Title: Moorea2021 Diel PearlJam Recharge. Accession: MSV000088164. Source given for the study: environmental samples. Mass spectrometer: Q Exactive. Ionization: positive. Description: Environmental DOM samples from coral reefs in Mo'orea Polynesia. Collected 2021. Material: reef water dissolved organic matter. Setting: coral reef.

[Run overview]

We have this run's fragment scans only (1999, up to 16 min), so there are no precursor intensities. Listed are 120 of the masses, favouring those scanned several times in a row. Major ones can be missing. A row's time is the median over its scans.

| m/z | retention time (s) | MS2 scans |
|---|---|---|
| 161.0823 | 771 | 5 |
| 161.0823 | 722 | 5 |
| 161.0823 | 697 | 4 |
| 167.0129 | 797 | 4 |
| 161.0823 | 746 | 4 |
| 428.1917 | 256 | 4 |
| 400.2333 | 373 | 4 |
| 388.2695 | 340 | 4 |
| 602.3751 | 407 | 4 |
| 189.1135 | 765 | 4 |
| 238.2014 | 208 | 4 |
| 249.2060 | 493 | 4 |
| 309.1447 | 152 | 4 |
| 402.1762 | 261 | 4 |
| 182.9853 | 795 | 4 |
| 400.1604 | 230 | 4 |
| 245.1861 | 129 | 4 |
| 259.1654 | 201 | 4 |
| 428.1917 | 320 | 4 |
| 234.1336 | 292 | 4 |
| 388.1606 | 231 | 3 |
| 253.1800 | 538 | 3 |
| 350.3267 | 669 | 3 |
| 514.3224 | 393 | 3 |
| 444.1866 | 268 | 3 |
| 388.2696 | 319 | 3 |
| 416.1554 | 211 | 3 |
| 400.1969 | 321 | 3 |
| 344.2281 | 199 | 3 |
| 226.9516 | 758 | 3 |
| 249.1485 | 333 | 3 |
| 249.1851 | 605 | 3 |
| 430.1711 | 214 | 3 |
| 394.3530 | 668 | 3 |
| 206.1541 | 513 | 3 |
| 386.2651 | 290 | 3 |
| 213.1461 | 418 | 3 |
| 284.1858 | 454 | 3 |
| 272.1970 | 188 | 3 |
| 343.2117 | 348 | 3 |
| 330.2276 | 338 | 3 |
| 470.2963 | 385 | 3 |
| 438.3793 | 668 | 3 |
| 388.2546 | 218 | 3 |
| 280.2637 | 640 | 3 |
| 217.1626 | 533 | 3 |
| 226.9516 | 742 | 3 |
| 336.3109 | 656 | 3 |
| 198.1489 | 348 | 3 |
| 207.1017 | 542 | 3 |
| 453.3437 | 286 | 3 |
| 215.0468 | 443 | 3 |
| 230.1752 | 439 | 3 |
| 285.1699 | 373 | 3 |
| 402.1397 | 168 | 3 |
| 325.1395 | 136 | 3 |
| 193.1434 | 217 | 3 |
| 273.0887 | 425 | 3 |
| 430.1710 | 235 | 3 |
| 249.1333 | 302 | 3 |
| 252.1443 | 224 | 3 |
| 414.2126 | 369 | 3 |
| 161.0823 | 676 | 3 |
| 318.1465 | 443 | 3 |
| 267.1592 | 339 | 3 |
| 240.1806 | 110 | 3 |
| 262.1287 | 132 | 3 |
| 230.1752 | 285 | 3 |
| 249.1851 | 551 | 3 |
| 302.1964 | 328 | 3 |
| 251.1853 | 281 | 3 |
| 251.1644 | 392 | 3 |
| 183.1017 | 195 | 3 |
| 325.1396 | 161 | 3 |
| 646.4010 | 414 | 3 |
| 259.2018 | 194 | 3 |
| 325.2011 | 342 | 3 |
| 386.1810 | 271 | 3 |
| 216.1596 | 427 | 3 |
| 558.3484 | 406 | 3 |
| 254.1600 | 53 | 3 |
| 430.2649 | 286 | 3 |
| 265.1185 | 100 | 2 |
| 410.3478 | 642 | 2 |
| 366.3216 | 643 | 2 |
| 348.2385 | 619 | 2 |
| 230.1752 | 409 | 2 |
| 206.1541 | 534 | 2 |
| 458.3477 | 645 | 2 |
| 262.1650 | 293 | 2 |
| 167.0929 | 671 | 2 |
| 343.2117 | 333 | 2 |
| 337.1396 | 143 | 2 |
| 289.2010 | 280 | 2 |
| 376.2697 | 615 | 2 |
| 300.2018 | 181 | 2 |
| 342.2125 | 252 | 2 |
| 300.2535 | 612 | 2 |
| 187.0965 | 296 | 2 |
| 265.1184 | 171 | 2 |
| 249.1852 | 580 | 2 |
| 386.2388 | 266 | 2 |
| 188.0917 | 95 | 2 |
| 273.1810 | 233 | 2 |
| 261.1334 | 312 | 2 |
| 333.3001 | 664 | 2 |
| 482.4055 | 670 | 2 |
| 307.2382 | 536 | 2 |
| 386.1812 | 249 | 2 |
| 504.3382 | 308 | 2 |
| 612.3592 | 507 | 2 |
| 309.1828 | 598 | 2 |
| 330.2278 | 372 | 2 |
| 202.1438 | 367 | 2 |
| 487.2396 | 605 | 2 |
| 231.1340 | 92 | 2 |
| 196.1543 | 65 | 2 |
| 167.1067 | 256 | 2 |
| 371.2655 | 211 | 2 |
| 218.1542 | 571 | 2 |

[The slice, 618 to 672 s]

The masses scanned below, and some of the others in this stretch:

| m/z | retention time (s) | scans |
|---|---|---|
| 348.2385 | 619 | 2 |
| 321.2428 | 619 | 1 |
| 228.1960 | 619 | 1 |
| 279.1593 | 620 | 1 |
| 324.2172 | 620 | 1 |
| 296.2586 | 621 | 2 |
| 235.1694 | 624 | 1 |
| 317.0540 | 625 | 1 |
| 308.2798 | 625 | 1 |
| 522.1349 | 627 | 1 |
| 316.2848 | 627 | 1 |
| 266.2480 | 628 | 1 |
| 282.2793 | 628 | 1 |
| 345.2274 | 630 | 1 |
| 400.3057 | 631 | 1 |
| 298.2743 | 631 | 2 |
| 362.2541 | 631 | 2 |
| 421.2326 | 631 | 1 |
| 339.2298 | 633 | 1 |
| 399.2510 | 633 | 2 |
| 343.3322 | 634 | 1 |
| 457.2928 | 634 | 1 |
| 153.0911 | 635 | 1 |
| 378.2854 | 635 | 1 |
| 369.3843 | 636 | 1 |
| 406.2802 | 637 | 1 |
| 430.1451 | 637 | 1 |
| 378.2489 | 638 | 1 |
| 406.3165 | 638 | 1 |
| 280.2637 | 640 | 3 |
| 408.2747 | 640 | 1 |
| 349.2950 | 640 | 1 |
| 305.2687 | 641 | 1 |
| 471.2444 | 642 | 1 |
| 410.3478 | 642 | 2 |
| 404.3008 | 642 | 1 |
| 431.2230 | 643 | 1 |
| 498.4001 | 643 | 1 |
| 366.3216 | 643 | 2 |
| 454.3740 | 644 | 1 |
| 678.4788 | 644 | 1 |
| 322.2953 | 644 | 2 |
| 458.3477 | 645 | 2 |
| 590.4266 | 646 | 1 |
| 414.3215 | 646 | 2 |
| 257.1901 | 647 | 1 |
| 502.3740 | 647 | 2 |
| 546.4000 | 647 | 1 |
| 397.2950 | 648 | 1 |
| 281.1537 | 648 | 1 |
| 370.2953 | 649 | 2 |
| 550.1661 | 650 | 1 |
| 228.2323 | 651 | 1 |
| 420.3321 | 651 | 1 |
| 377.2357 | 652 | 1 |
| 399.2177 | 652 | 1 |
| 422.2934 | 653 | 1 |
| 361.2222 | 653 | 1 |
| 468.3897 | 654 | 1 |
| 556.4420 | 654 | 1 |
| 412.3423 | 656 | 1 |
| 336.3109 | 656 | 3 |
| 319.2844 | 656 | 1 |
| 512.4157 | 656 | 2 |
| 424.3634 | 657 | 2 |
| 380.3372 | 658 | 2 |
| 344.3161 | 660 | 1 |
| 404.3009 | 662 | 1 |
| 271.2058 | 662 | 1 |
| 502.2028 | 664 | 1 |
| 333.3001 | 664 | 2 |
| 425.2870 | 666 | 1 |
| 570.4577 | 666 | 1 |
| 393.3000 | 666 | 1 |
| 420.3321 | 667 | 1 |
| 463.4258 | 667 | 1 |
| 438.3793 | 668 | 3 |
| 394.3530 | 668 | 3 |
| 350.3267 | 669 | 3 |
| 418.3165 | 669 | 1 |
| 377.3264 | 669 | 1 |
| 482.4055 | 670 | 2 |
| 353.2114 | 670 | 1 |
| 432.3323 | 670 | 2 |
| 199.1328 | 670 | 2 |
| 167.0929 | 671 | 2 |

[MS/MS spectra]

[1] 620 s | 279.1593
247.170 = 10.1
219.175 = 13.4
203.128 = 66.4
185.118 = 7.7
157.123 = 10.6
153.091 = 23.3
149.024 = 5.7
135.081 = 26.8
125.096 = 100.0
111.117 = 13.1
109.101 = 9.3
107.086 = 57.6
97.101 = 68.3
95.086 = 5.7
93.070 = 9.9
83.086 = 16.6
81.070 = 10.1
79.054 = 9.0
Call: The ion is C16H23O4+.
Fragment ions: 203.128: C10H19O4+ (loss of C6H4); 185.118: C10H17O3+ (loss of C6H6O); 157.123: C9H17O2+ (loss of C7H6O2); 153.091: C9H13O2+ (loss of C7H10O2); 149.024: C8H5O3+ (loss of C8H18O); 135.081: C9H11O+ (loss of C7H12O3); 125.096: C8H13O+ (loss of C8H10O3); 111.117: C8H15+ (loss of C8H8O4); 109.101: C8H13+ (loss of C8H10O4); 107.086: C8H11+ (loss of C8H12O4); 97.101: C7H13+ (loss of C9H10O4); 95.086: C7H11+ (loss of C9H12O4); 93.070: C7H9+ (loss of C9H14O4); 83.086: C6H11+ (loss of C10H12O4); 81.070: C6H9+ (loss of C10H14O4); 79.054: C6H7+

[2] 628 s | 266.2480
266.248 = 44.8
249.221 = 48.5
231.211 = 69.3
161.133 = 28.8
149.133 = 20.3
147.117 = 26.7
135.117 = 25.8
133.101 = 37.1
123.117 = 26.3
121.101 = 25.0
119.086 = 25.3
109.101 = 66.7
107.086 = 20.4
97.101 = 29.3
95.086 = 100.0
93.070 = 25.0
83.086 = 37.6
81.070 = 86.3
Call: A weak lead: FA 17:1;O amide, C17H33NO2, [M+H-H2O]+.
Fragment ions: 266.248: precursor; 249.221: C17H29O+ (loss of NH3); 231.211: C17H27+ (loss of H2O + NH3); 149.133: C11H17+ (loss of C6H15NO); 135.117: C10H15+ (loss of C7H17NO); 133.101: C10H13+; 123.117: C9H15+ (loss of C8H17NO); 121.101: C9H13+ (loss of C8H19NO); 119.086: C9H11+; 109.101: C8H13+ (loss of C9H19NO); 107.086: C8H11+ (loss of C9H21NO); 97.101: C7H13+ (loss of C10H19NO); 95.086: C7H11+ (loss of C10H21NO); 93.070: C7H9+ (loss of C10H23NO); 83.086: C6H11+ (loss of C11H21NO); 81.070: C6H9+ (loss of C11H23NO)

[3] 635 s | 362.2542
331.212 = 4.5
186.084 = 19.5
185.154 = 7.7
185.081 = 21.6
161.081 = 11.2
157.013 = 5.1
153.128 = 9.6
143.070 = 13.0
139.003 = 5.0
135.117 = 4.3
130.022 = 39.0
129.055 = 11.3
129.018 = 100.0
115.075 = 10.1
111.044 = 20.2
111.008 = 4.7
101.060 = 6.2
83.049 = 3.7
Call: Likely formula C18H32O6 ([M+NH4]+, ion C18H36NO6+). This scan alone may not settle the call.
Fragment ions: 331.212: C17H31O6+ (loss of CH5N); 185.154: C11H21O2+ (loss of C7H15NO4); 185.081: C9H13O4+; 161.081: C7H13O4+; 157.013: C6H5O5+; 153.128: C10H17O+; 143.070: C7H11O3+; 135.117: C10H15+; 129.055: C6H9O3+; 129.018: C5H5O4+; 115.075: C6H11O2+; 111.044: C6H7O2+; 111.008: C5H3O3+; 101.060: C5H9O2+

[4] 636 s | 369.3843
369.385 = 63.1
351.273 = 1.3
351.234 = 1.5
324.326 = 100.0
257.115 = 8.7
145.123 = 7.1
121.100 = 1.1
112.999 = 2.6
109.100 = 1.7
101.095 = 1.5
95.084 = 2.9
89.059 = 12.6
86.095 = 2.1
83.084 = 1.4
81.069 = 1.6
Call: Likely formula C23H48N2O ([M+H]+, ion C23H49N2O+). Likely class: Fatty Acyls.
Ranked candidates for C23H48N2O [M+H]+: Stearamidopropyl dimethylamine, CCCCCCCCCCCCCCCCCC(=O)NCCCN(C)C, p=0.38; N-[3-(dimethylamino)propyl]-16-methylheptadecanamide, CC(C)CCCCCCCCCCCCCCC(=O)NCCCN(C)C, p=0.04; something else, p=0.58
Fragment ions: 369.385: precursor; 324.326: C21H42NO+ (loss of C2H7N)

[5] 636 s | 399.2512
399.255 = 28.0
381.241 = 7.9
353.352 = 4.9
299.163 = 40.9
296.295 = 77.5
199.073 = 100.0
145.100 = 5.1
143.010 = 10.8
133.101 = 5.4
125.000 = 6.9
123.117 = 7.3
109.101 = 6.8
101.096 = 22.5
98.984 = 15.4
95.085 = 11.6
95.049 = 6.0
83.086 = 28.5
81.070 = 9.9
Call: [M+H]+ of C18H39O7P, probably Tri(butoxyethyl)phosphate, CCCCOCCOP(=O)(OCCOCCCC)OCCOCCCC. Likely class: Organic phosphoric acids and derivatives.
Ranked candidates for C18H39O7P [M+H]+: Tri(butoxyethyl)phosphate, CCCCOCCOP(=O)(OCCOCCCC)OCCOCCCC, p=0.89; something else, p=0.11
Fragment ions: 399.255: precursor; 381.241: C18H38O6P+ (loss of H2O); 299.163: C12H28O6P+ (loss of C6H12O); 199.073: C6H16O5P+; 143.010: C2H8O5P+; 133.101: C10H13+; 125.000: C2H6O4P+; 123.117: C9H15+; 109.101: C8H13+; 101.096: C6H13O+; 98.984: H4O4P+; 95.085: C7H11+; 95.049: C6H7O+; 83.086: C6H11+; 81.070: C6H9+

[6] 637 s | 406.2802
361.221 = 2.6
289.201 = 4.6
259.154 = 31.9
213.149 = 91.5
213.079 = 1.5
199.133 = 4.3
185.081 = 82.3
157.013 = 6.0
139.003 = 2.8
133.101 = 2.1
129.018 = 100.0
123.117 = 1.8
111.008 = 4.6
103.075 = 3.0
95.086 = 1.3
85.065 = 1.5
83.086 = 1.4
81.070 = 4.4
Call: Tentatively CCCCCCOC(=O)C(O)(CC(=O)OCCCC)CC(=O)OCCCC or a related isomer (C20H36O7, [M+NH4]+). Likely class: Carboxylic acids and derivatives.
Ranked candidates for C20H36O7 [M+NH4]+: CCCCCCOC(=O)C(O)(CC(=O)OCCCC)CC(=O)OCCCC, p=0.18; CCCCCCOC(=O)CC(O)(CC(=O)OCCCC)C(=O)OCCCC (in silico), p=0.04; something else, p=0.78
Fragment ions: 289.201: C15H29O5+ (loss of C5H11NO2); 259.154: C13H23O5+ (loss of C7H17NO2); 213.149: C12H21O3+ (loss of C8H19NO4); 199.133: C11H19O3+; 185.081: C9H13O4+; 157.013: C6H5O5+; 129.018: C5H5O4+; 111.008: C5H3O3+; 81.070: C6H9+

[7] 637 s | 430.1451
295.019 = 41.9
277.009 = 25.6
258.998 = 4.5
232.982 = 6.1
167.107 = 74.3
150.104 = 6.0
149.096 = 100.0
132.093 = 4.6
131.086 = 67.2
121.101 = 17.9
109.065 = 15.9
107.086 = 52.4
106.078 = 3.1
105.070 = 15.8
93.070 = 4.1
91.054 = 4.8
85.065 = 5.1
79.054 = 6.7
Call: Small ions: 149.096 C10H13O+, 131.086 C10H11+, 121.101 C9H13+, 109.065 C7H9O+, 107.086 C8H11+, 105.070 C8H9+, 85.065 C5H9O+, 79.054 C6H7+. Formula: undetermined. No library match.

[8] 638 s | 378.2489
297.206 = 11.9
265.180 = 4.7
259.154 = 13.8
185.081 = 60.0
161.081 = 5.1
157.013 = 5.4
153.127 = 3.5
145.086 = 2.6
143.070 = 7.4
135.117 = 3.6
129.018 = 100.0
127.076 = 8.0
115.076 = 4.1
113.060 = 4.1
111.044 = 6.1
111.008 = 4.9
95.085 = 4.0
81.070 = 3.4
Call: [M+NH4]+ of C18H32O7; best candidate, uncertain: Tributyl citrate, CCCCOC(=O)CC(O)(CC(=O)OCCCC)C(=O)OCCCC. Likely class: Carboxylic acids and derivatives.
Ranked candidates for C18H32O7 [M+NH4]+: Tributyl citrate, CCCCOC(=O)CC(O)(CC(=O)OCCCC)C(=O)OCCCC, p=0.59; tris(2-methylpropyl) 2-hydroxypropane-1,2,3-tricarboxylate, CC(C)COC(=O)CC(O)(CC(=O)OCC(C)C)C(=O)OCC(C)C, p=0.10; CCCCOC(=O)CC(O)(CC(=O)OCC(C)C)C(=O)OCC(C)C, p=0.04; something else, p=0.27
Fragment ions: 297.206: C17H29O4+; 265.180: C16H25O3+; 259.154: C13H23O5+ (loss of C5H13NO2); 185.081: C9H13O4+; 161.081: C7H13O4+; 157.013: C6H5O5+; 143.070: C7H11O3+; 129.018: C5H5O4+; 127.076: C7H11O2+; 115.076: C6H11O2+; 113.060: C6H9O2+; 111.044: C6H7O2+; 111.008: C5H3O3+

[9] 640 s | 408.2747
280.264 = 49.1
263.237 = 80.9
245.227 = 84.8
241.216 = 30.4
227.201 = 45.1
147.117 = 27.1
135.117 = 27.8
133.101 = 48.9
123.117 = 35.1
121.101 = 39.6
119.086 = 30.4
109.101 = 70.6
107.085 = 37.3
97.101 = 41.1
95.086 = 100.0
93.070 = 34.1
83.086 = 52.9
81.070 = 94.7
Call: The ion is C23H38NO5+.
Fragment ions: 280.264: C18H34NO+ (loss of C5H4O4); 263.237: C18H31O+ (loss of C5H7NO4); 245.227: C18H29+ (loss of C5H9NO5); 241.216: C15H29O2+ (loss of C8H9NO3); 227.201: C14H27O2+ (loss of C9H11NO3); 147.117: C11H15+; 135.117: C10H15+; 133.101: C10H13+; 123.117: C9H15+; 121.101: C9H13+; 119.086: C9H11+; 109.101: C8H13+; 107.085: C8H11+; 97.101: C7H13+; 95.086: C7H11+; 93.070: C7H9+; 83.086: C6H11+; 81.070: C6H9+

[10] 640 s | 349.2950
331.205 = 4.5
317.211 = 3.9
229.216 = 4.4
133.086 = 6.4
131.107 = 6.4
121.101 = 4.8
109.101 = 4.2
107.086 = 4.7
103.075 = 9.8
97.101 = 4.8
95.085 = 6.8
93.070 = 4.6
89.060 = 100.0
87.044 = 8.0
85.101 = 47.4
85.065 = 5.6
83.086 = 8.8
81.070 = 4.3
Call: Likely formula C19H40O5 ([M+H]+, ion C19H41O5+).
Ranked candidates for C19H40O5 [M+H]+: CCCCCCCCCCOCCOCCOCCOCC(C)O (in silico), p=0.08; CCCCCCCCCCOCC(C)OCCOCCOCCO (in silico), p=0.03; CCCCCCCCCCOCCOCCOCCOCCCO (in silico), p=0.03; something else, p=0.86
Fragment ions: 229.216: C14H29O2+ (loss of C5H12O3); 131.107: C7H15O2+; 121.101: C9H13+; 109.101: C8H13+; 107.086: C8H11+; 103.075: C5H11O2+; 97.101: C7H13+; 95.085: C7H11+; 93.070: C7H9+; 87.044: C4H7O2+; 85.101: C6H13+; 85.065: C5H9O+; 83.086: C6H11+; 81.070: C6H9+

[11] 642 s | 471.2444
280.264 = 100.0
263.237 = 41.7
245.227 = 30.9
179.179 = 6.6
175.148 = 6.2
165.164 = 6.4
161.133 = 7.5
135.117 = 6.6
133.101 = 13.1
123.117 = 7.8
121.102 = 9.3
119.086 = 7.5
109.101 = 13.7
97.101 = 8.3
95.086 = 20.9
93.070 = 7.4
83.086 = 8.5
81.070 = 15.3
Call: Small ions: 165.164 C12H21+, 161.133 C12H17+, 135.117 C10H15+, 133.101 C10H13+, 123.117 C9H15+, 121.102 C9H13+, 119.086 C9H11+, 109.101 C8H13+, 97.101 C7H13+, 95.086 C7H11+, 93.070 C7H9+, 83.086 C6H11+, 81.070 C6H9+. Tentative formulas, best first: C21H35N4O8+, score 0.08. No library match.

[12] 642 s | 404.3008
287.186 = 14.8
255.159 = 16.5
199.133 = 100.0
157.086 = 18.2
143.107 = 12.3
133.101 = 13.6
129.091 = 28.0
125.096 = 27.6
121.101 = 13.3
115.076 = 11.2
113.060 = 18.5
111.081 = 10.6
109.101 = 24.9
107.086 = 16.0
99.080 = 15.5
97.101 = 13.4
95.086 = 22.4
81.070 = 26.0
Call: Likely formula C21H38O6 ([M+NH4]+, ion C21H42NO6+).
Fragment ions: 287.186: C15H27O5+ (loss of C6H15NO); 199.133: C11H19O3+; 157.086: C8H13O3+; 143.107: C8H15O2+; 133.101: C10H13+; 129.091: C7H13O2+; 125.096: C8H13O+; 121.101: C9H13+; 115.076: C6H11O2+; 113.060: C6H9O2+; 111.081: C7H11O+; 109.101: C8H13+; 107.086: C8H11+; 99.080: C6H11O+; 97.101: C7H13+; 95.086: C7H11+; 81.070: C6H9+

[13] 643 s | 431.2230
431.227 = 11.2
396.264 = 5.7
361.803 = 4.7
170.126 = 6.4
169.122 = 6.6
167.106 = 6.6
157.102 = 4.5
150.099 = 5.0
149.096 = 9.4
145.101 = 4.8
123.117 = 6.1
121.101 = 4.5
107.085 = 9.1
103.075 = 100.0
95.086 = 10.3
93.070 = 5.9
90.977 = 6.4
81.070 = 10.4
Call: Small ions: 169.122 C10H17O2+, 149.096 C10H13O+, 123.117 C9H15+, 107.085 C8H11+, 103.075 C5H11O2+, 95.086 C7H11+, 93.070 C7H9+, 81.070 C6H9+. Tentative formulas, best first: C28H31O4+, score 0.12. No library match.

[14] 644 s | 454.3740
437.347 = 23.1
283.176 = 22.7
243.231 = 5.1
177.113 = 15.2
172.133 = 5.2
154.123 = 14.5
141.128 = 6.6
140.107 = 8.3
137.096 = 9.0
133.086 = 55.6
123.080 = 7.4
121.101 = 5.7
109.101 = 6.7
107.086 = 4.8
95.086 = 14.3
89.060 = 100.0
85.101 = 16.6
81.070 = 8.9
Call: Tentatively CCCCCCCCCCCOCCOCCOCCOCCOCCOCCO or a related isomer (C23H48O7, [M+NH4]+).
Fragment ions: 437.347: C23H49O7+ (loss of NH3); 283.176: C12H27O7+ (loss of C11H25N); 243.231: C15H31O2+; 177.113: C8H17O4+; 172.133: C9H18NO2+; 154.123: C9H16NO+; 141.128: C9H17O+; 137.096: C9H13O+; 133.086: C6H13O3+; 123.080: C8H11O+; 121.101: C9H13+; 109.101: C8H13+; 107.086: C8H11+; 95.086: C7H11+; 89.060: C4H9O2+; 85.101: C6H13+; 81.070: C6H9+

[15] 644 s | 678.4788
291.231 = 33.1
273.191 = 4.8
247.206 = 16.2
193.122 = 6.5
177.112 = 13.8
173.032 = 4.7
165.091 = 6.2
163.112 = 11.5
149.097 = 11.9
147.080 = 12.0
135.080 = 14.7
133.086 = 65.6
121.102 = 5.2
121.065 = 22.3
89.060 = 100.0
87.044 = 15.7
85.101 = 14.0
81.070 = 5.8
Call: Tentatively CCCCCCCCCc1ccc(OCCOCCOCCOCCOCCOCCOCCOCCOCCOCCO)cc1 or a related isomer (C35H64O11, [M+NH4]+).
Ranked candidates for C35H64O11 [M+NH4]+: CCCCCCCCCc1ccc(OCCOCCOCCOCCOCCOCCOCCOCCOCCOCCO)cc1, p=0.17; CCCCCCC(C)(C)c1ccc(OCCOCCOCCOCCOCCOCCOCCOCCOCCOCCO)cc1, p=0.14; CC(C)CC(C)CC(C)c1ccc(OCCOCCOCCOCCOCCOCCOCCOCCOCCOCCO)cc1, p=0.06; something else, p=0.63
Fragment ions: 291.231: C19H31O2+; 247.206: C17H27O+; 193.122: C12H17O2+; 177.112: C8H17O4+; 165.091: C10H13O2+; 163.112: C11H15O+; 149.097: C10H13O+; 147.080: C10H11O+; 135.080: C9H11O+; 133.086: C6H13O3+; 121.102: C9H13+; 121.065: C8H9O+; 89.060: C4H9O2+; 87.044: C4H7O2+; 85.101: C6H13+; 81.070: C6H9+

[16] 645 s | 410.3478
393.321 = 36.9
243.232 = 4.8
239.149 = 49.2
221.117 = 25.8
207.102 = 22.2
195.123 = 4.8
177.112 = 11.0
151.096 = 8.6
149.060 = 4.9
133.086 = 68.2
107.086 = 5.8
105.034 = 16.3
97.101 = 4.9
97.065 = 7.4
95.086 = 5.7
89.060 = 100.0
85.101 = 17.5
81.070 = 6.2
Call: Tentatively 2-[2-[2-[2-(2-undecoxyethoxy)ethoxy]ethoxy]ethoxy]ethanol, CCCCCCCCCCCOCCOCCOCCOCCOCCO or a related isomer (C21H44O6, [M+NH4]+).
Fragment ions: 393.321: C21H45O6+ (loss of NH3); 239.149: C10H23O6+ (loss of C11H25N); 195.123: C8H19O5+; 151.096: C6H15O4+; 107.086: C8H11+; 105.034: C7H5O+; 97.101: C7H13+; 97.065: C6H9O+; 95.086: C7H11+; 85.101: C6H13+; 81.070: C6H9+

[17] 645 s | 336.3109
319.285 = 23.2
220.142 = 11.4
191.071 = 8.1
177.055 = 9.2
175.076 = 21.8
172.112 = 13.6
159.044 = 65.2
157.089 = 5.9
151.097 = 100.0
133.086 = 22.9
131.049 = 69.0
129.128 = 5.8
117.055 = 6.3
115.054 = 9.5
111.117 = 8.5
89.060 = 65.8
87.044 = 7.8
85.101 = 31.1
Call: [M+NH4]+ of C18H38O4; probably Triethylene Glycol Monododecyl Ether, CCCCCCCCCCCCOCCOCCOCCO or a near isomer. Likely class: Organooxygen compounds.
Ranked candidates for C18H38O4 [M+NH4]+: Triethylene Glycol Monododecyl Ether, CCCCCCCCCCCCOCCOCCOCCO, p=0.43; something else, p=0.57
Fragment ions: 319.285: C18H39O4+ (loss of NH3); 151.097: C6H15O4+ (loss of C12H27N); 129.128: C8H17O+; 117.055: C5H9O3+; 111.117: C8H15+; 87.044: C4H7O2+; 85.101: C6H13+

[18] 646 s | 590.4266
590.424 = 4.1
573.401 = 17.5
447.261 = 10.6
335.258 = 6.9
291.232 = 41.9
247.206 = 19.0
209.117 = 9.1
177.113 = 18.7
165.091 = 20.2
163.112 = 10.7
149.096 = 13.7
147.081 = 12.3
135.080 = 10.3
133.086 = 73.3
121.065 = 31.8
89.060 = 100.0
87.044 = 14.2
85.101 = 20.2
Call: Tentatively CCCCCCCCCc1ccc(OCCOCCOCCOCCOCCOCCOCCOCCO)cc1 or a related isomer (C31H56O9, [M+NH4]+).
Ranked candidates for C31H56O9 [M+NH4]+: CCCCCCCCCc1ccc(OCCOCCOCCOCCOCCOCCOCCOCCO)cc1, p=0.30; CCCCCCC(C)(C)c1ccc(OCCOCCOCCOCCOCCOCCOCCOCCO)cc1, p=0.20; something else, p=0.50
Fragment ions: 590.424: precursor; 573.401: C31H57O9+ (loss of NH3); 291.232: C19H31O2+; 247.206: C17H27O+; 209.117: C12H17O3+; 165.091: C10H13O2+; 163.112: C11H15O+; 149.096: C10H13O+; 147.081: C10H11O+; 135.080: C9H11O+; 121.065: C8H9O+; 87.044: C4H7O2+; 85.101: C6H13+

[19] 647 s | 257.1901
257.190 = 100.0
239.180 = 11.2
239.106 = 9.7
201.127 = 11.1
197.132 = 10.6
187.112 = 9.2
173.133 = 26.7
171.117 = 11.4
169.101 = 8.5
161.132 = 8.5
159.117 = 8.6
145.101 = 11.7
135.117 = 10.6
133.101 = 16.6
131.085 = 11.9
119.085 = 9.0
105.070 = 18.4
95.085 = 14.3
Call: The ion is C18H25O+.
Fragment ions: 257.190: precursor; 239.180: C18H23+ (loss of H2O); 201.127: C14H17O+ (loss of C4H8); 197.132: C15H17+ (loss of C3H8O); 187.112: C13H15O+ (loss of C5H10); 173.133: C13H17+ (loss of C5H8O); 171.117: C13H15+ (loss of C5H10O); 169.101: C13H13+ (loss of C5H12O); 161.132: C12H17+ (loss of C6H8O); 159.117: C12H15+ (loss of C6H10O); 145.101: C11H13+ (loss of C7H12O); 135.117: C10H15+ (loss of C8H10O); 133.101: C10H13+ (loss of C8H12O); 131.085: C10H11+ (loss of C8H14O); 119.085: C9H11+ (loss of C9H14O); 105.070: C8H9+ (loss of C10H16O); 95.085: C7H11+ (loss of C11H14O)

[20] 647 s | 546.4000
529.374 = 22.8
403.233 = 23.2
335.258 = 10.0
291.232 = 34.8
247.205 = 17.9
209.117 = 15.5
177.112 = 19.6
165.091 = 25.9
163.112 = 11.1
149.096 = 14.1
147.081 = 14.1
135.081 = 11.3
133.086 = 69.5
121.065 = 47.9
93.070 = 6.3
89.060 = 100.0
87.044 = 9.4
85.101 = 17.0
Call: Tentatively CCCCCCCCCc1ccc(OCCOCCOCCOCCOCCOCCOCCO)cc1 or a related isomer (C29H52O8, [M+NH4]+).
Ranked candidates for C29H52O8 [M+NH4]+: CCCCCCCCCc1ccc(OCCOCCOCCOCCOCCOCCOCCO)cc1, p=0.22; CCCCCCC(C)(C)c1ccc(OCCOCCOCCOCCOCCOCCOCCO)cc1, p=0.18; something else, p=0.60
Fragment ions: 529.374: C29H53O8+ (loss of NH3); 403.233: C20H35O8+ (loss of C9H21N); 291.232: C19H31O2+; 247.205: C17H27O+; 209.117: C12H17O3+; 165.091: C10H13O2+; 163.112: C11H15O+; 149.096: C10H13O+; 147.081: C10H11O+; 135.081: C9H11O+; 121.065: C8H9O+; 93.070: C7H9+; 87.044: C4H7O2+; 85.101: C6H13+

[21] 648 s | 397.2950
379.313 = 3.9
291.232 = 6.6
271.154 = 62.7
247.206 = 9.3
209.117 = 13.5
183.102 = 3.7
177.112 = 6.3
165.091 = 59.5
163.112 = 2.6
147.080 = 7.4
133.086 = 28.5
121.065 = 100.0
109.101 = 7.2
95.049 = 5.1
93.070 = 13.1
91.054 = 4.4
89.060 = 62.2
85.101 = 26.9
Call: Likely formula C23H40O5 ([M+H]+, ion C23H41O5+).
Ranked candidates for C23H40O5 [M+H]+: CCCCCCC(C)(C)c1ccc(OCCOCCOCCOCCO)cc1, p=0.25; nonoxynol 4, CCCCCCCCCc1ccc(OCCOCCOCCOCCO)cc1, p=0.19; something else, p=0.56
Fragment ions: 291.232: C19H31O2+ (loss of C4H10O3); 271.154: C14H23O5+ (loss of C9H18); 247.206: C17H27O+ (loss of C6H14O4); 209.117: C12H17O3+ (loss of C11H24O2); 165.091: C10H13O2+; 147.080: C10H11O+; 121.065: C8H9O+; 109.101: C8H13+; 95.049: C6H7O+; 93.070: C7H9+; 91.054: C7H7+; 85.101: C6H13+

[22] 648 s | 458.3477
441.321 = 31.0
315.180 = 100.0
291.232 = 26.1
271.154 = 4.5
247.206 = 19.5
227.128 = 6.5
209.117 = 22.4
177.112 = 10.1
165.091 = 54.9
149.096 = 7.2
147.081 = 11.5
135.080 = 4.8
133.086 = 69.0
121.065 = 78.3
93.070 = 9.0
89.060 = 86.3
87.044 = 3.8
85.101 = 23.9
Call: Likely formula C25H44O6 ([M+NH4]+, ion C25H48NO6+).
Ranked candidates for C25H44O6 [M+NH4]+: CCCCCCC(C)(C)c1ccc(OCCOCCOCCOCCOCCO)cc1, p=0.28; CCCCCCCCCc1ccc(OCCOCCOCCOCCOCCO)cc1, p=0.14; something else, p=0.58
Fragment ions: 441.321: C25H45O6+ (loss of NH3); 315.180: C16H27O6+ (loss of C9H21N); 271.154: C14H23O5+ (loss of C11H25NO); 247.206: C17H27O+; 227.128: C12H19O4+; 209.117: C12H17O3+; 165.091: C10H13O2+; 149.096: C10H13O+; 147.081: C10H11O+; 135.080: C9H11O+; 121.065: C8H9O+; 93.070: C7H9+; 85.101: C6H13+

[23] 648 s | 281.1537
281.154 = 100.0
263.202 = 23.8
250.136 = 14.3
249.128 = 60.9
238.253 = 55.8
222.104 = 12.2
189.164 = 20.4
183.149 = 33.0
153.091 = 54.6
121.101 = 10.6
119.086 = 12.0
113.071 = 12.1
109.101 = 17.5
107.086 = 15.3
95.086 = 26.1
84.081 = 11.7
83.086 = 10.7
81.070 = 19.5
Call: Neutral losses: CH4O to 249.128. Small ions: 121.101 C9H13+, 119.086 C9H11+, 109.101 C8H13+, 107.086 C8H11+, 95.086 C7H11+, 84.081 C5H10N+, 83.086 C6H11+, 81.070 C6H9+. Formula: undetermined. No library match.

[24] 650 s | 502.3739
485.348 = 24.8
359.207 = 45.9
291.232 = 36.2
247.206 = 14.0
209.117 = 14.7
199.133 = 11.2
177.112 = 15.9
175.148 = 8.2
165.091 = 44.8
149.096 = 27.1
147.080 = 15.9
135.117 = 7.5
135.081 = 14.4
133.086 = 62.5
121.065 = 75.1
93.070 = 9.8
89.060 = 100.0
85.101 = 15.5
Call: Likely formula C27H48O7 ([M+NH4]+, ion C27H52NO7+).
Ranked candidates for C27H48O7 [M+NH4]+: CCCCCCC(C)(C)c1ccc(OCCOCCOCCOCCOCCOCCO)cc1, p=0.21; CCCCCCCCCc1ccc(OCCOCCOCCOCCOCCOCCO)cc1, p=0.14; something else, p=0.65
Fragment ions: 485.348: C27H49O7+ (loss of NH3); 359.207: C18H31O7+ (loss of C9H21N); 247.206: C17H27O+; 209.117: C12H17O3+; 199.133: C11H19O3+; 175.148: C13H19+; 165.091: C10H13O2+; 149.096: C10H13O+; 147.080: C10H11O+; 135.117: C10H15+; 135.081: C9H11O+; 121.065: C8H9O+; 93.070: C7H9+; 85.101: C6H13+

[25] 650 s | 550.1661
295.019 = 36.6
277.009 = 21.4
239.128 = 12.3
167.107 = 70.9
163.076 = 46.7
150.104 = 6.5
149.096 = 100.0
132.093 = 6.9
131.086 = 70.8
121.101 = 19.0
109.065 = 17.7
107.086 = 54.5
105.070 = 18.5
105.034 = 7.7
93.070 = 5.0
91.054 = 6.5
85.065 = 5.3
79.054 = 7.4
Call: Small ions: 167.107 C10H15O2+, 149.096 C10H13O+, 131.086 C10H11+, 121.101 C9H13+, 109.065 C7H9O+, 107.086 C8H11+, 105.070 C8H9+, 91.054 C7H7+, 85.065 C5H9O+, 79.054 C6H7+. Tentative formulas, best first: C20H34NNaO13P+, score 0.22. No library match.

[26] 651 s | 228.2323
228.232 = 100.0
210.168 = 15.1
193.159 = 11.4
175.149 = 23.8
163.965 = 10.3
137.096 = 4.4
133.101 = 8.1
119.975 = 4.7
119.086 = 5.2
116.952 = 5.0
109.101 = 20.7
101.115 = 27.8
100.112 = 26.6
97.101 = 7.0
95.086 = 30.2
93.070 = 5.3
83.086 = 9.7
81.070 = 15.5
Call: Likely formula C14H29NO ([M+H]+, ion C14H30NO+).

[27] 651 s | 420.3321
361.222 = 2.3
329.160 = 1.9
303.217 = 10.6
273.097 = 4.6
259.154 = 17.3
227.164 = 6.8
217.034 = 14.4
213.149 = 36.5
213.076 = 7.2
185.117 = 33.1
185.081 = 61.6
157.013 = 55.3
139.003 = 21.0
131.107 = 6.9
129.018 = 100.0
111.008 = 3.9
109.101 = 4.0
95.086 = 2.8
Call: Tentatively Bis(2-butoxyethyl) decanedioate, CCCCOCCOC(=O)CCCCCCCCC(=O)OCCOCCCC or a related isomer (C22H42O6, [M+NH4]+). This scan alone may not settle the call.
Fragment ions: 303.217: C16H31O5+ (loss of C6H15NO); 227.164: C13H23O3+; 213.149: C12H21O3+; 185.117: C10H17O3+; 185.081: C9H13O4+; 131.107: C7H15O2+; 129.018: C5H5O4+; 109.101: C8H13+

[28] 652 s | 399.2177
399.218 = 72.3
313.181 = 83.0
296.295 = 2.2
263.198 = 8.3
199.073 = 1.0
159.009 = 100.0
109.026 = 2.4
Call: Tentative composition C19H36NaO5S+.
Fragment ions: 399.218: precursor; 313.181: C15H30NaO3S+ (loss of C4H6O2); 263.198: C15H28NaO2+ (loss of C4H8O3S)

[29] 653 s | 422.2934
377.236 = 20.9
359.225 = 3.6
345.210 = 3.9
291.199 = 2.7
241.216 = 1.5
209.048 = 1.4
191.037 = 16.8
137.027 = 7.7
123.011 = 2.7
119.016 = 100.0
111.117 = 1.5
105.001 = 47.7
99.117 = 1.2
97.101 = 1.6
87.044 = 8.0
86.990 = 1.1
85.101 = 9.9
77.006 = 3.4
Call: Neutral losses: C2H7N to 377.236. Tentative formulas, best first: C21H44NO5S+, score 0.70. If C21H44NO5S+: peaks explained: 377.236 C19H37O5S+, 191.037 C7H11O4S+, 137.027 C4H9O3S+, 119.016 C4H7O2S+, 105.001 C3H5O2S+, 87.044 C4H7O2+, 85.101 C6H13+. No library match.

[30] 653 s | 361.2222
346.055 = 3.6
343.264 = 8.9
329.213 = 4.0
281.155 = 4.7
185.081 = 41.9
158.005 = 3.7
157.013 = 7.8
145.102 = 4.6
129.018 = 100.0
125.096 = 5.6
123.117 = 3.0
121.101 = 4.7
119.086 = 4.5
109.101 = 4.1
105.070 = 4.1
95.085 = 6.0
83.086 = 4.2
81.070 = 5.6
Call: [M+H]+ of C18H32O7; probably Tributyl citrate, CCCCOC(=O)CC(O)(CC(=O)OCCCC)C(=O)OCCCC or a near isomer.
Ranked candidates for C18H32O7 [M+H]+: Tributyl citrate, CCCCOC(=O)CC(O)(CC(=O)OCCCC)C(=O)OCCCC, p=0.44; tris(2-methylpropyl) 2-hydroxypropane-1,2,3-tricarboxylate, CC(C)COC(=O)CC(O)(CC(=O)OCC(C)C)C(=O)OCC(C)C, p=0.11; 5-hexoxy-3-hexoxycarbonyl-3-hydroxy-5-oxopentanoic acid, CCCCCCOC(=O)CC(O)(CC(=O)O)C(=O)OCCCCCC, p=0.07; CCCCCCOC(=O)CC(O)(CC(=O)OCCCCCC)C(=O)O, p=0.06; tributyl 1-hydroxypropane-1,2,3-tricarboxylate, CCCCOC(=O)CC(C(=O)OCCCC)C(O)C(=O)OCCCC, p=0.05; something else, p=0.27
Fragment ions: 185.081: C9H13O4+ (loss of C9H20O3); 157.013: C6H5O5+; 145.102: C11H13+; 129.018: C5H5O4+; 125.096: C8H13O+; 121.101: C9H13+; 119.086: C9H11+; 109.101: C8H13+; 105.070: C8H9+; 95.085: C7H11+; 83.086: C6H11+; 81.070: C6H9+

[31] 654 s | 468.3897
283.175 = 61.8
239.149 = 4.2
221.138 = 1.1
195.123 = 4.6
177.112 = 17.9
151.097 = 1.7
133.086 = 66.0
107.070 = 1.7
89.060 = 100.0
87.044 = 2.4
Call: Likely formula C24H50O7 ([M+NH4]+, ion C24H54NO7+).
Ranked candidates for C24H50O7 [M+NH4]+: Hexaethylene glycol monododecyl ether, CCCCCCCCCCCCOCCOCCOCCOCCOCCOCCO, p=0.38; CCCCCCCCCCC(C)OCCOCCOCCOCCOCCOCCO (in silico), p=0.05; something else, p=0.57
Fragment ions: 283.175: C12H27O7+ (loss of C12H27N); 239.149: C10H23O6+; 195.123: C8H19O5+

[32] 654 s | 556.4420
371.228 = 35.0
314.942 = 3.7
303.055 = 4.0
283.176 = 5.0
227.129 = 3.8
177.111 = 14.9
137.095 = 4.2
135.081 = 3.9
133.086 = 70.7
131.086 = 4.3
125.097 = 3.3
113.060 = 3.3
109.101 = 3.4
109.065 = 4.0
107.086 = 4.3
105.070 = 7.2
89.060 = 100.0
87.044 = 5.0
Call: [M+NH4]+ of C28H58O9; probably Octaethylene glycol monododecyl ether, CCCCCCCCCCCCOCCOCCOCCOCCOCCOCCOCCOCCO or a near isomer. Likely class: Organooxygen compounds.
Fragment ions: 371.228: C16H35O9+ (loss of C12H27N); 283.176: C12H27O7+; 133.086: C6H13O3+; 131.086: C10H11+; 109.065: C7H9O+; 107.086: C8H11+; 105.070: C8H9+; 89.060: C4H9O2+; 87.044: C4H7O2+

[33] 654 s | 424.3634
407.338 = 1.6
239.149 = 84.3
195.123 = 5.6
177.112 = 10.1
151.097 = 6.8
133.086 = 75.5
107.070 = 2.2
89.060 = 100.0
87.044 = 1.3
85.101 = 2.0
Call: [M+NH4]+ of C22H46O6; probably Laureth-5, CCCCCCCCCCCCOCCOCCOCCOCCOCCO or a near isomer.
Fragment ions: 239.149: C10H23O6+ (loss of C12H27N); 195.123: C8H19O5+; 151.097: C6H15O4+

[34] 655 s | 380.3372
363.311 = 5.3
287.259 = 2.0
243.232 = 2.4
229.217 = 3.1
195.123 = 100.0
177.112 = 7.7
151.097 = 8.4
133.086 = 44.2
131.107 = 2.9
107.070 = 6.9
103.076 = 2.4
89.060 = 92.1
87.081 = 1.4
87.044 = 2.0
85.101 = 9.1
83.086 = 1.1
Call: Tentatively 3,6,9,12-Tetraoxatetracosan-1-ol, CCCCCCCCCCCCOCCOCCOCCOCCO or a related isomer (C20H42O5, [M+NH4]+).
Fragment ions: 363.311: C20H43O5+ (loss of NH3); 195.123: C8H19O5+ (loss of C12H27N); 151.097: C6H15O4+; 107.070: C4H11O3+; 85.101: C6H13+

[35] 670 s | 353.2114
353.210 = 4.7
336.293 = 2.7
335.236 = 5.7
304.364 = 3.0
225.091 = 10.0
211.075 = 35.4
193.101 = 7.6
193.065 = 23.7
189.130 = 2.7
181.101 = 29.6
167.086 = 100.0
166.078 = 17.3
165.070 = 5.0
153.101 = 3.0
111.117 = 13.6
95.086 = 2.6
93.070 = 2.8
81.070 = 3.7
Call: The ion is C23H29O3+.
Fragment ions: 353.210: precursor; 225.091: C15H13O2+ (loss of C8H16O); 211.075: C14H11O2+ (loss of C9H18O); 193.101: C15H13+ (loss of C8H16O3); 193.065: C14H9O+ (loss of C9H20O2); 181.101: C14H13+ (loss of C9H16O3); 167.086: C13H11+ (loss of C10H18O3); 166.078: C13H10+•; 165.070: C13H9+ (loss of C10H20O3); 111.117: C8H15+

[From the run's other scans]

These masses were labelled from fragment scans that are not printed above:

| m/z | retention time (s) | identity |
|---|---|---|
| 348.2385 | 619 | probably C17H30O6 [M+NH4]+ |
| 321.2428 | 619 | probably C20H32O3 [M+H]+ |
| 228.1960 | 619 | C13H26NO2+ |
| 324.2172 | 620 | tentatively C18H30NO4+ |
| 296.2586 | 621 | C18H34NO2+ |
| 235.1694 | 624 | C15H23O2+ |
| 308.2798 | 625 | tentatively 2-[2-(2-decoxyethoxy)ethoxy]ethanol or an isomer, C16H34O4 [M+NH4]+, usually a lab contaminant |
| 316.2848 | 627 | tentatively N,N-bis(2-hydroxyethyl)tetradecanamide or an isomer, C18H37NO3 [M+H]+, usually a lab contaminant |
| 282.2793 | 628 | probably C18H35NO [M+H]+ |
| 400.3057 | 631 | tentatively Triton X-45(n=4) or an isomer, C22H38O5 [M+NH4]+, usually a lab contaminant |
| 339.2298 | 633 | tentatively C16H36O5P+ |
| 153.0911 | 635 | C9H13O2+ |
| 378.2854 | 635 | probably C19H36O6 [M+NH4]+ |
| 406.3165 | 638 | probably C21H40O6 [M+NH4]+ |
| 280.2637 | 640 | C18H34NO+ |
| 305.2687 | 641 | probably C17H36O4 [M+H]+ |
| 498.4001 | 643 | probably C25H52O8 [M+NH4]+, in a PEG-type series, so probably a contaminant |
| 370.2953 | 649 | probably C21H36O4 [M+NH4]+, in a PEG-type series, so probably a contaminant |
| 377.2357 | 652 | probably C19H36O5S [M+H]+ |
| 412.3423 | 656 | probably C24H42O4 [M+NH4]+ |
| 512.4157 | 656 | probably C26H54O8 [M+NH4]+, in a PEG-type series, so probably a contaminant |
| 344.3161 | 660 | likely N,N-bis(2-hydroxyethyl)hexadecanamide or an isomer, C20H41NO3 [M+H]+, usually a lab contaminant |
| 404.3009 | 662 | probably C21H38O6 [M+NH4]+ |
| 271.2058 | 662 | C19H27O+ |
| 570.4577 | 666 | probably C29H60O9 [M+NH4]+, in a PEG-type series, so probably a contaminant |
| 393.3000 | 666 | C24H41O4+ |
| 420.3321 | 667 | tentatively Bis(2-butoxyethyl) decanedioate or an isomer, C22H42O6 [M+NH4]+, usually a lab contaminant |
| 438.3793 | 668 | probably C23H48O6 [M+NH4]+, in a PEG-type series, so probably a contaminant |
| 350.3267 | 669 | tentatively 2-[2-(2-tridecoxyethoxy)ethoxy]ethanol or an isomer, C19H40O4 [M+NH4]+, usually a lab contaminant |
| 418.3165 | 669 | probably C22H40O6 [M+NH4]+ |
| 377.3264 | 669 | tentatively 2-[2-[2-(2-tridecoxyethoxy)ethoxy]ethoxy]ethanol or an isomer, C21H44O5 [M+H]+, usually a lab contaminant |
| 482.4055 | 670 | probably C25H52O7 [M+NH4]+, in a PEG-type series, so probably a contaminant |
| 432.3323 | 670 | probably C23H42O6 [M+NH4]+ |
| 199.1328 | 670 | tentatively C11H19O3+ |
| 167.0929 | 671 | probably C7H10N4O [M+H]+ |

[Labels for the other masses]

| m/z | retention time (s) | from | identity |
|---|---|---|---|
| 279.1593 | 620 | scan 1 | C16H23O4+ |
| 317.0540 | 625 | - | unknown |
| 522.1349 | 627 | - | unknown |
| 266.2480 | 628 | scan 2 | tentatively FA 17:1;O amide, C17H33NO2 [M+H-H2O]+ |
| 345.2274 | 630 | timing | probably [M+H]+ of the molecule that gives 362.2541 (C18H32O6) |
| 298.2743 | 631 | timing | probably [M+H-H2O]+ of the molecule that gives 316.2848 (tentatively N,N-bis(2-hydroxyethyl)tetradecanamide or an isomer), usually a lab contaminant |
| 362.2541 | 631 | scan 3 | probably C18H32O6 [M+NH4]+ |
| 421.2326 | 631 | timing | probably [M+Na]+ of the molecule that gives 399.2510 (likely Tri(butoxyethyl)phosphate), usually a lab contaminant |
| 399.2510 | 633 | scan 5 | likely Tri(butoxyethyl)phosphate, C18H39O7P [M+H]+, usually a lab contaminant |
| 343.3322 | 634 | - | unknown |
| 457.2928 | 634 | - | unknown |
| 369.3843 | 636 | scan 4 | probably C23H48N2O [M+H]+ |
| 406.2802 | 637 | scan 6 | tentatively CCCCCCOC(=O)C(O)(CC(=O)OCCCC)CC(=O)OCCCC or an isomer, C20H36O7 [M+NH4]+, usually a lab contaminant |
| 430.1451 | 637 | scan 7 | unknown |
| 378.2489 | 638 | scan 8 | tentatively Tributyl citrate, C18H32O7 [M+NH4]+, usually a lab contaminant |
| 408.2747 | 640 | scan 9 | C23H38NO5+ |
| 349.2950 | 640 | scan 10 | probably C19H40O5 [M+H]+ |
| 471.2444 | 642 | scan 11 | unknown |
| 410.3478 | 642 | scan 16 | tentatively 2-[2-[2-[2-(2-undecoxyethoxy)ethoxy]ethoxy]ethoxy]ethanol or an isomer, C21H44O6 [M+NH4]+, usually a lab contaminant |
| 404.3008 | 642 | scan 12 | probably C21H38O6 [M+NH4]+ |
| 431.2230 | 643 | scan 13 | unknown |
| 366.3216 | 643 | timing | probably [M+NH4]+ of the molecule that gives 349.2950 (C19H40O5) |
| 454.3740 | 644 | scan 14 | tentatively CCCCCCCCCCCOCCOCCOCCOCCOCCOCCO or an isomer, C23H48O7 [M+NH4]+, usually a lab contaminant |
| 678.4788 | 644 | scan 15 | tentatively CCCCCCCCCc1ccc(OCCOCCOCCOCCOCCOCCOCCOCCOCCOCCO)cc1 or an isomer, C35H64O11 [M+NH4]+, usually a lab contaminant |
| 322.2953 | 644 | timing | probably [M+NH4]+ of the molecule that gives 305.2687 (C17H36O4) |
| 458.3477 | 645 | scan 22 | probably C25H44O6 [M+NH4]+, in a PEG-type series, so probably a contaminant |
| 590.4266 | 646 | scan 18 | tentatively CCCCCCCCCc1ccc(OCCOCCOCCOCCOCCOCCOCCOCCO)cc1 or an isomer, C31H56O9 [M+NH4]+, usually a lab contaminant |
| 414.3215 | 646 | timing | probably [M+NH4]+ of the molecule that gives 397.2950 (C23H40O5) |
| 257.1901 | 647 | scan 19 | C18H25O+ |
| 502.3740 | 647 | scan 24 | probably C27H48O7 [M+NH4]+, in a PEG-type series, so probably a contaminant |
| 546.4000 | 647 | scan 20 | tentatively CCCCCCCCCc1ccc(OCCOCCOCCOCCOCCOCCOCCO)cc1 or an isomer, C29H52O8 [M+NH4]+, usually a lab contaminant |
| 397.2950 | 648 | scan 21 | probably C23H40O5 [M+H]+ |
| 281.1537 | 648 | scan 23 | unknown |
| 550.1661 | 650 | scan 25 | unknown |
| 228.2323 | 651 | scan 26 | probably C14H29NO [M+H]+ |
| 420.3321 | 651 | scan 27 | tentatively Bis(2-butoxyethyl) decanedioate or an isomer, C22H42O6 [M+NH4]+, usually a lab contaminant |
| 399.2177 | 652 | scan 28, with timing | probably [M+Na]+ of the molecule that gives 377.2357 (C19H36O5S) |
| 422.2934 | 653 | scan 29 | unknown |
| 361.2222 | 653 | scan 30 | likely Tributyl citrate or an isomer, C18H32O7 [M+H]+, usually a lab contaminant |
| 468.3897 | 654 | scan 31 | probably C24H50O7 [M+NH4]+, in a PEG-type series, so probably a contaminant |
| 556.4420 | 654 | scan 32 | likely Octaethylene glycol monododecyl ether or an isomer, C28H58O9 [M+NH4]+, usually a lab contaminant |
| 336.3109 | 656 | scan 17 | likely Triethylene Glycol Monododecyl Ether or an isomer, C18H38O4 [M+NH4]+, usually a lab contaminant |
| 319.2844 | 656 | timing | probably [M+H]+ of the molecule that gives 336.3109 (likely Triethylene Glycol Monododecyl Ether or an isomer), usually a lab contaminant |
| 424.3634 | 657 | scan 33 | likely Laureth-5 or an isomer, C22H46O6 [M+NH4]+, usually a lab contaminant |
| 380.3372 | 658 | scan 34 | tentatively 3,6,9,12-Tetraoxatetracosan-1-ol or an isomer, C20H42O5 [M+NH4]+, usually a lab contaminant |
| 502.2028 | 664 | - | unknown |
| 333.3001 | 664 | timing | probably [M+H]+ of the molecule that gives 350.3267 (tentatively 2-[2-(2-tridecoxyethoxy)ethoxy]ethanol or an isomer), usually a lab contaminant |
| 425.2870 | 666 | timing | probably [M+Na]+ of the molecule that gives 420.3321 (tentatively Bis(2-butoxyethyl) decanedioate or an isomer), usually a lab contaminant |
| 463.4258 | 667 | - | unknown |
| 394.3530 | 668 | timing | probably [M+NH4]+ of the molecule that gives 377.3264 (C21H44O5), usually a lab contaminant |
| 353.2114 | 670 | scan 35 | C23H29O3+ |

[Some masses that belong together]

- At 627 s, 2 masses probably come from one molecule, tentatively N,N-bis(2-hydroxyethyl)tetradecanamide or an isomer (C18H37NO3), usually a lab contaminant: 316.2848 [M+H]+ and 298.2743 [M+H-H2O]+.
- At 631 s, 2 masses probably come from one molecule, C18H32O6: 362.2541 [M+NH4]+ and 345.2274 [M+H]+.
- At 633 s, 2 masses probably come from one molecule, likely Tri(butoxyethyl)phosphate (C18H39O7P), usually a lab contaminant: 399.2510 [M+H]+ and 421.2326 [M+Na]+.
- At 640 s, 2 masses probably come from one molecule, C19H40O5: 349.2950 [M+H]+ and 366.3216 [M+NH4]+.
- At 641 s, 2 masses probably come from one molecule, C17H36O4: 305.2687 [M+H]+ and 322.2953 [M+NH4]+.
- At 648 s, 2 masses probably come from one molecule, C23H40O5: 397.2950 [M+H]+ and 414.3215 [M+NH4]+.
- At 652 s, 2 masses probably come from one molecule, C19H36O5S: 377.2357 [M+H]+ and 399.2177 [M+Na]+.
- At 656 s, 2 masses probably come from one molecule, likely Triethylene Glycol Monododecyl Ether or an isomer (C18H38O4), usually a lab contaminant: 336.3109 [M+NH4]+ and 319.2844 [M+H]+.
- At 667 s, 2 masses probably come from one molecule, tentatively Bis(2-butoxyethyl) decanedioate or an isomer (C22H42O6), usually a lab contaminant: 420.3321 [M+NH4]+ and 425.2870 [M+Na]+.
- At 669 s, 2 masses probably come from one molecule, tentatively 2-[2-(2-tridecoxyethoxy)ethoxy]ethanol or an isomer (C19H40O4), usually a lab contaminant: 350.3267 [M+NH4]+ and 333.3001 [M+H]+.
- At 669 s, 2 masses probably come from one molecule, tentatively 2-[2-[2-(2-tridecoxyethoxy)ethoxy]ethoxy]ethanol or an isomer (C21H44O5), usually a lab contaminant: 377.3264 [M+H]+ and 394.3530 [M+NH4]+.